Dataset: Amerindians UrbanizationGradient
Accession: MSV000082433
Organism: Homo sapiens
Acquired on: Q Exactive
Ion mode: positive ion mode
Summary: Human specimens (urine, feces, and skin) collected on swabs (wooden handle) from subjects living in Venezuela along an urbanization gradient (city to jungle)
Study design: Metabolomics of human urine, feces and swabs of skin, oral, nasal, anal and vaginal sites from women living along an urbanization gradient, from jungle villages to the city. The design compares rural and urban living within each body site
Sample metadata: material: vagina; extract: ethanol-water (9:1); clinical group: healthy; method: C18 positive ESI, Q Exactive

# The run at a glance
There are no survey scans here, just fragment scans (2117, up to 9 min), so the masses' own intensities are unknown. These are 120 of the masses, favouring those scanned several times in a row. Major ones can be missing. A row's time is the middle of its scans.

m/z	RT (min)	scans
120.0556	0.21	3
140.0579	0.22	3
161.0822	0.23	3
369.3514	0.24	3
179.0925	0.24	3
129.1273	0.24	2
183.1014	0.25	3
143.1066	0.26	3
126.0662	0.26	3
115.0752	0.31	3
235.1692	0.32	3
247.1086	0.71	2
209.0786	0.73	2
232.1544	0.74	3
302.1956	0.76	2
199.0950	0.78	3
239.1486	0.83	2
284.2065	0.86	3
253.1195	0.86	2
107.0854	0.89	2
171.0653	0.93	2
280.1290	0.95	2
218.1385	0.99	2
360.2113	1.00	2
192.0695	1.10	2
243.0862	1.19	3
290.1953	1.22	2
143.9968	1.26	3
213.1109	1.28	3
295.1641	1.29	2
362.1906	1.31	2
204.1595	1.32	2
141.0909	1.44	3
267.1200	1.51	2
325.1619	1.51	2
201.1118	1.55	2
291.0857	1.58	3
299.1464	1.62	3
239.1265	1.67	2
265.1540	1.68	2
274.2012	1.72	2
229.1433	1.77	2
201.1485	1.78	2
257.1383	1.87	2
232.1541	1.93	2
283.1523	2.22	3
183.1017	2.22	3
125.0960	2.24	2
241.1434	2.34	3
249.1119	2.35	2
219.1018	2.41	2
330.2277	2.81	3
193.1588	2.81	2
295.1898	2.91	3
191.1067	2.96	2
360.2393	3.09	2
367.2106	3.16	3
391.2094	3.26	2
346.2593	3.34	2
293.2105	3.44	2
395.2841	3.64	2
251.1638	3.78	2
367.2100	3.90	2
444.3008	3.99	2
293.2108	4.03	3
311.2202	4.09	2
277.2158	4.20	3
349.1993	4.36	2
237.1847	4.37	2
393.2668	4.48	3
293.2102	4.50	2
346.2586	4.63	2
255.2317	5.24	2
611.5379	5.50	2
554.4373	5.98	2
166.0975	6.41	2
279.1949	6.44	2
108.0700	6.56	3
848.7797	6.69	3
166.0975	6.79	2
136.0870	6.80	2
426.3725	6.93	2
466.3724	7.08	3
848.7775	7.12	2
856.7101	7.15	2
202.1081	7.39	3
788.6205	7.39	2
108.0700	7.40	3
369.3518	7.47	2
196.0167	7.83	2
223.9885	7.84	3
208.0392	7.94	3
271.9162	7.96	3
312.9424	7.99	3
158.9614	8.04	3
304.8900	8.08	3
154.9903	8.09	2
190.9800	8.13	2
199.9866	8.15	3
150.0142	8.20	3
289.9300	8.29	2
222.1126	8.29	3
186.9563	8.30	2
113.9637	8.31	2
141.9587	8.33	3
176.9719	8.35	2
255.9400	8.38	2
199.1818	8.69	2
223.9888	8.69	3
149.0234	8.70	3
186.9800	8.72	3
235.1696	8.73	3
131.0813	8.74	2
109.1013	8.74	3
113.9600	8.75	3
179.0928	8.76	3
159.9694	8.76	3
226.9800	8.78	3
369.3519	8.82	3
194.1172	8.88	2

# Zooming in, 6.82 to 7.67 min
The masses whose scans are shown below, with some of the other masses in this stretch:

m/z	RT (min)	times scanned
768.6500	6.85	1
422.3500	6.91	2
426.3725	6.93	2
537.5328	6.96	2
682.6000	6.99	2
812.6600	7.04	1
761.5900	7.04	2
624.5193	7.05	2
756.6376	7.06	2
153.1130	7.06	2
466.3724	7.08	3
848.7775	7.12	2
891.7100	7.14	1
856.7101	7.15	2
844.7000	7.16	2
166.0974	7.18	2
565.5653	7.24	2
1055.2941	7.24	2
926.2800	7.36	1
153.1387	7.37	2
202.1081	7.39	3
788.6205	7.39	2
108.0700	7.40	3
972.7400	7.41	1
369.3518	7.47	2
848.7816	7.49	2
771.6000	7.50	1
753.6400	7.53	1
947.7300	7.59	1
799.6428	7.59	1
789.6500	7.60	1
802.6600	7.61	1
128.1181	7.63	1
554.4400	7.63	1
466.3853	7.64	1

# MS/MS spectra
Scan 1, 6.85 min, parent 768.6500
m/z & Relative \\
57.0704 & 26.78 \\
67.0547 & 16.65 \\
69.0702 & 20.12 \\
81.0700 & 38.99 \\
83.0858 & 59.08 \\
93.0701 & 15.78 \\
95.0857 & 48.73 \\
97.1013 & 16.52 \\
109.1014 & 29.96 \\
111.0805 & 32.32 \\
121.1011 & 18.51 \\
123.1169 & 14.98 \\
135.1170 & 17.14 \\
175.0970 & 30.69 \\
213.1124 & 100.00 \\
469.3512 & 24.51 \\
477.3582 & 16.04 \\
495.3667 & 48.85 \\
Small ions: 135.1170 C10H15+, 123.1169 C9H15+, 109.1014 C8H13+, 97.1013 C7H13+, 95.0857 C7H11+, 93.0701 C7H9+, 83.0858 C6H11+, 81.0700 C6H9+, 69.0702 C5H9+, 67.0547 C5H7+, 57.0704 C4H9+. Formula: undetermined. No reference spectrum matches.

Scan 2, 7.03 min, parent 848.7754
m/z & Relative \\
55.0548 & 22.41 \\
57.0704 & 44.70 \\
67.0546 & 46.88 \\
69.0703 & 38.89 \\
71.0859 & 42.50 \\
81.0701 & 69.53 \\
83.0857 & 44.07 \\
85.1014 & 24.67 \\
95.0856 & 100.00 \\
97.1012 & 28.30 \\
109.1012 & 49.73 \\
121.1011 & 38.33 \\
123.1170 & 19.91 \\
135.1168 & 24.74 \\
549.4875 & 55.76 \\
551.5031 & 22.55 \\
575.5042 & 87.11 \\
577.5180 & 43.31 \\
Likely formula C53H98O6 ([M+NH4]+, ion C53H102NO6+). Class: Glycerolipids.
Assigned peaks: 577.5180 = C37H69O4+; 575.5042 = C37H67O4+; 551.5031 = C35H67O4+; 549.4875 = C35H65O4+; 135.1168 = C10H15+; 123.1170 = C9H15+; 109.1012 = C8H13+; 97.1012 = C7H13+; 95.0856 = C7H11+; 85.1014 = C6H13+; 83.0857 = C6H11+; 81.0701 = C6H9+; 71.0859 = C5H11+; 69.0703 = C5H9+; 67.0546 = C5H7+; 57.0704 = C4H9+; 55.0548 = C4H7+

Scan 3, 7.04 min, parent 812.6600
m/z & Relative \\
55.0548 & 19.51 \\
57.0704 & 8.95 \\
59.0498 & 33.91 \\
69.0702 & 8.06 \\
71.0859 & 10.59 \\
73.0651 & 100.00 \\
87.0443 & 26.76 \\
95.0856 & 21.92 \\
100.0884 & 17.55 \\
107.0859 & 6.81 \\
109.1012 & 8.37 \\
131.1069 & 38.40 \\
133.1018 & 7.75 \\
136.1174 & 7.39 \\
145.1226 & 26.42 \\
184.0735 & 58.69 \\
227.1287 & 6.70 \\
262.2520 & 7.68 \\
Small ions: 145.1226 C8H17O2+, 131.1069 C7H15O2+, 109.1012 C8H13+, 107.0859 C8H11+, 95.0856 C7H11+, 87.0443 C4H7O2+, 73.0651 C4H9O+, 71.0859 C5H11+, 69.0702 C5H9+, 59.0498 C3H7O+, 57.0704 C4H9+, 55.0548 C4H7+. Formula: undetermined. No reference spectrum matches.

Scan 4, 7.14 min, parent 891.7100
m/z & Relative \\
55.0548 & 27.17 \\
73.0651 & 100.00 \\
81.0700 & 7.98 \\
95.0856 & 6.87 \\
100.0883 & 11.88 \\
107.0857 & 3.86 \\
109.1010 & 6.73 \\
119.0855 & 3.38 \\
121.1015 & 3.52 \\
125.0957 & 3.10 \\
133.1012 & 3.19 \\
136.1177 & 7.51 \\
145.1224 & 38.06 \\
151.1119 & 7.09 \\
Small ions: 151.1119 C10H15O+, 109.1010 C8H13+, 95.0856 C7H11+, 81.0700 C6H9+, 73.0651 C4H9O+, 55.0548 C4H7+. Formula: undetermined. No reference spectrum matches.

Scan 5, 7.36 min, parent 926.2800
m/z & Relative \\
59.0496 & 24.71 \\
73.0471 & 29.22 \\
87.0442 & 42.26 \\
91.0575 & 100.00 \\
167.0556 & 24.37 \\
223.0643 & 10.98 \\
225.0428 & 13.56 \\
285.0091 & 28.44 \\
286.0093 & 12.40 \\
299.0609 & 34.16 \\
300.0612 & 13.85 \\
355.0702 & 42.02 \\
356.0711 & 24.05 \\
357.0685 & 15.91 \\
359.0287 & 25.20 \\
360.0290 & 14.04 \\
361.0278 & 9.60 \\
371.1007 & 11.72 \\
Small ions: 87.0442 C4H7O2+, 59.0496 C3H7O+. Formula: undetermined. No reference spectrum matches.

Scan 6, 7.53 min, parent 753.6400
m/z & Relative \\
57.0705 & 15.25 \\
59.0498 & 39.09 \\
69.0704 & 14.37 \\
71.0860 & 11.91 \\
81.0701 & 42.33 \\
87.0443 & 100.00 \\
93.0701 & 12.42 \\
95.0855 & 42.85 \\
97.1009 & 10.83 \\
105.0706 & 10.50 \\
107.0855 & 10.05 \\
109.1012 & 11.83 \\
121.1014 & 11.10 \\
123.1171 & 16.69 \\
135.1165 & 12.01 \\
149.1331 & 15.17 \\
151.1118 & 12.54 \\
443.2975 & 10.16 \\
Ion formula probably C49H85O5+.
Assigned peaks: 151.1118 = C10H15O+; 149.1331 = C11H17+; 135.1165 = C10H15+; 123.1171 = C9H15+; 109.1012 = C8H13+; 107.0855 = C8H11+; 105.0706 = C8H9+; 97.1009 = C7H13+; 95.0855 = C7H11+; 93.0701 = C7H9+; 87.0443 = C4H7O2+; 81.0701 = C6H9+; 71.0860 = C5H11+; 69.0704 = C5H9+; 59.0498 = C3H7O+; 57.0705 = C4H9+

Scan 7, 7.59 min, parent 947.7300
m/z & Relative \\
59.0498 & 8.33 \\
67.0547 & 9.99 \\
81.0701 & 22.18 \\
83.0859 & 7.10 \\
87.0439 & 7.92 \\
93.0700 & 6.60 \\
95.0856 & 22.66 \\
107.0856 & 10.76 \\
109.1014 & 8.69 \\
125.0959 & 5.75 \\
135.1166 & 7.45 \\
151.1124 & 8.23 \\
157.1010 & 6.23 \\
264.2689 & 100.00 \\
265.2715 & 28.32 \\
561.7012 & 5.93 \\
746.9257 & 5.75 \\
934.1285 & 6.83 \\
Small ions: 157.1010 C12H13+, 151.1124 C10H15O+, 135.1166 C10H15+, 109.1014 C8H13+, 107.0856 C8H11+, 95.0856 C7H11+, 93.0700 C7H9+, 87.0439 C4H7O2+, 83.0859 C6H11+, 81.0701 C6H9+, 67.0547 C5H7+, 59.0498 C3H7O+. Formula: undetermined. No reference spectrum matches.

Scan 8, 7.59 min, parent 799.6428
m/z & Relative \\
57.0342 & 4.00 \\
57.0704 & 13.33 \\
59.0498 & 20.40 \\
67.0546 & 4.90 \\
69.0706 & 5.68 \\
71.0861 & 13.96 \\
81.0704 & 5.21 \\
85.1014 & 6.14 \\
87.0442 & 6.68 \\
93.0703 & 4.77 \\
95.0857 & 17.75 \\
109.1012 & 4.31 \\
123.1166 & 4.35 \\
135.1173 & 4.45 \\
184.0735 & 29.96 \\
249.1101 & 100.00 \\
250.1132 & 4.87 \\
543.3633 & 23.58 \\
Ion formula probably C50H87O7+.

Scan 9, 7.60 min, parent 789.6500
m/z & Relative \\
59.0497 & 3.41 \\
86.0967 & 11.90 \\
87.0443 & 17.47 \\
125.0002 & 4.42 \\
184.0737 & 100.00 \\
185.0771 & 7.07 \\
Ion formula probably C44H90N2O7P+.
Assigned peaks: 184.0737 = C5H15NO4P+; 125.0002 = C2H6O4P+; 87.0443 = C4H7O2+; 86.0967 = C5H12N+

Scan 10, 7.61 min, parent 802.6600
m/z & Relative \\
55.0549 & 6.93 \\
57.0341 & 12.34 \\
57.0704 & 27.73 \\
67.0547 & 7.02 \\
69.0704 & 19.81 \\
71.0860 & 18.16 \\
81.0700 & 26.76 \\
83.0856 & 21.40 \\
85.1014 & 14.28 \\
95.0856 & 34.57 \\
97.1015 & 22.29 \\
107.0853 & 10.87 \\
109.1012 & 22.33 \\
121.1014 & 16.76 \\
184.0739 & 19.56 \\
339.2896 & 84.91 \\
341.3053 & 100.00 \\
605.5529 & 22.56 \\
Small ions: 109.1012 C8H13+, 107.0853 C8H11+, 97.1015 C7H13+, 95.0856 C7H11+, 85.1014 C6H13+, 83.0856 C6H11+, 81.0700 C6H9+, 71.0860 C5H11+, 69.0704 C5H9+, 67.0547 C5H7+, 57.0704 C4H9+, 57.0341 C3H5O+, 55.0549 C4H7+. Formula: undetermined. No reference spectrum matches.

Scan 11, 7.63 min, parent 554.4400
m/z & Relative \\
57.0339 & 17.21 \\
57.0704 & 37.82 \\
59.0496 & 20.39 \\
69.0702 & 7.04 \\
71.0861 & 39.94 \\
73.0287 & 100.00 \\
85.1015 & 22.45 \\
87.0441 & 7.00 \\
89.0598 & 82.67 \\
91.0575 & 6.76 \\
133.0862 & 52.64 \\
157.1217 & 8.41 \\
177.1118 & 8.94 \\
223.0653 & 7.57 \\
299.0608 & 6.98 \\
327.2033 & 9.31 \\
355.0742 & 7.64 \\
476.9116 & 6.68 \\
Small ions: 89.0598 C4H9O2+, 87.0441 C4H7O2+, 85.1015 C6H13+, 73.0287 C3H5O2+, 71.0861 C5H11+, 69.0702 C5H9+, 59.0496 C3H7O+, 57.0704 C4H9+, 57.0339 C3H5O+. Often a marker: 89.0598 (polyethylene glycol unit); isomers are possible. Formula: undetermined. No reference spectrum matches.

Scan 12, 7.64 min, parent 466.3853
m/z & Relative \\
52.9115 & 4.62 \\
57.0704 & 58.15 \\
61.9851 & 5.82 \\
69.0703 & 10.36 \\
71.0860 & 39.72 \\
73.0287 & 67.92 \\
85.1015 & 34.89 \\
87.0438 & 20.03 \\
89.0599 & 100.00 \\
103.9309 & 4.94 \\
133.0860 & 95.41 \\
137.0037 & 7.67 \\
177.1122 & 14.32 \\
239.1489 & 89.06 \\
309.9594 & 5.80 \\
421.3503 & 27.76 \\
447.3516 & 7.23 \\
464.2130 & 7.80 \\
Small ions: 89.0599 C4H9O2+, 87.0438 C4H7O2+, 85.1015 C6H13+, 73.0287 C3H5O2+, 71.0860 C5H11+, 69.0703 C5H9+, 57.0704 C4H9+. Often a marker: 89.0599 (polyethylene glycol unit); isomers are possible. Formula: undetermined. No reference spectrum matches.

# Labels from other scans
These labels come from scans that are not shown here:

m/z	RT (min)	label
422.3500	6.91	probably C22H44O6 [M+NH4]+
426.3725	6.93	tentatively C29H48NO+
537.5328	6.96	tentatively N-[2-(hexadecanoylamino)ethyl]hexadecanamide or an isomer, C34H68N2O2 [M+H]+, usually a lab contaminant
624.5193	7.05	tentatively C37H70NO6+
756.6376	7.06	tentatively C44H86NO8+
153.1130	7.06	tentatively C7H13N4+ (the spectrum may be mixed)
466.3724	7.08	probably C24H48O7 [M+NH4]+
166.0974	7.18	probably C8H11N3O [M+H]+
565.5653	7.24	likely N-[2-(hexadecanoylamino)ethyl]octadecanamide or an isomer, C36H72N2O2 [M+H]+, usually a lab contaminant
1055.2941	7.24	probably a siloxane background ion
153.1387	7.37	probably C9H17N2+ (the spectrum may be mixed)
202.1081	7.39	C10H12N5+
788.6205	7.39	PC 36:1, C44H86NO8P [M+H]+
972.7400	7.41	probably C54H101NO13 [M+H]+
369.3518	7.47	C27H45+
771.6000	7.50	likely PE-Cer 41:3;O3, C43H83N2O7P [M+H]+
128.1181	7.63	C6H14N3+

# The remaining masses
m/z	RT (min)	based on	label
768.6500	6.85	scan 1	unknown
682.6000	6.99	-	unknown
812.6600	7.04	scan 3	unknown
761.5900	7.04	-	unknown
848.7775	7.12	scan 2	probably C53H98O6 [M+NH4]+
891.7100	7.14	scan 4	unknown
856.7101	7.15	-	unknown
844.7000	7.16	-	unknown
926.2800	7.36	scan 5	unknown
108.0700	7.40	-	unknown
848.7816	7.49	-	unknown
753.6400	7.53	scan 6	tentatively C49H85O5+
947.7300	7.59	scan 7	unknown
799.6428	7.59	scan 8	tentatively C50H87O7+
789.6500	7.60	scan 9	tentatively C44H90N2O7P+
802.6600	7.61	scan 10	unknown
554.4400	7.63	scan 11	unknown
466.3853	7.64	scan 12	unknown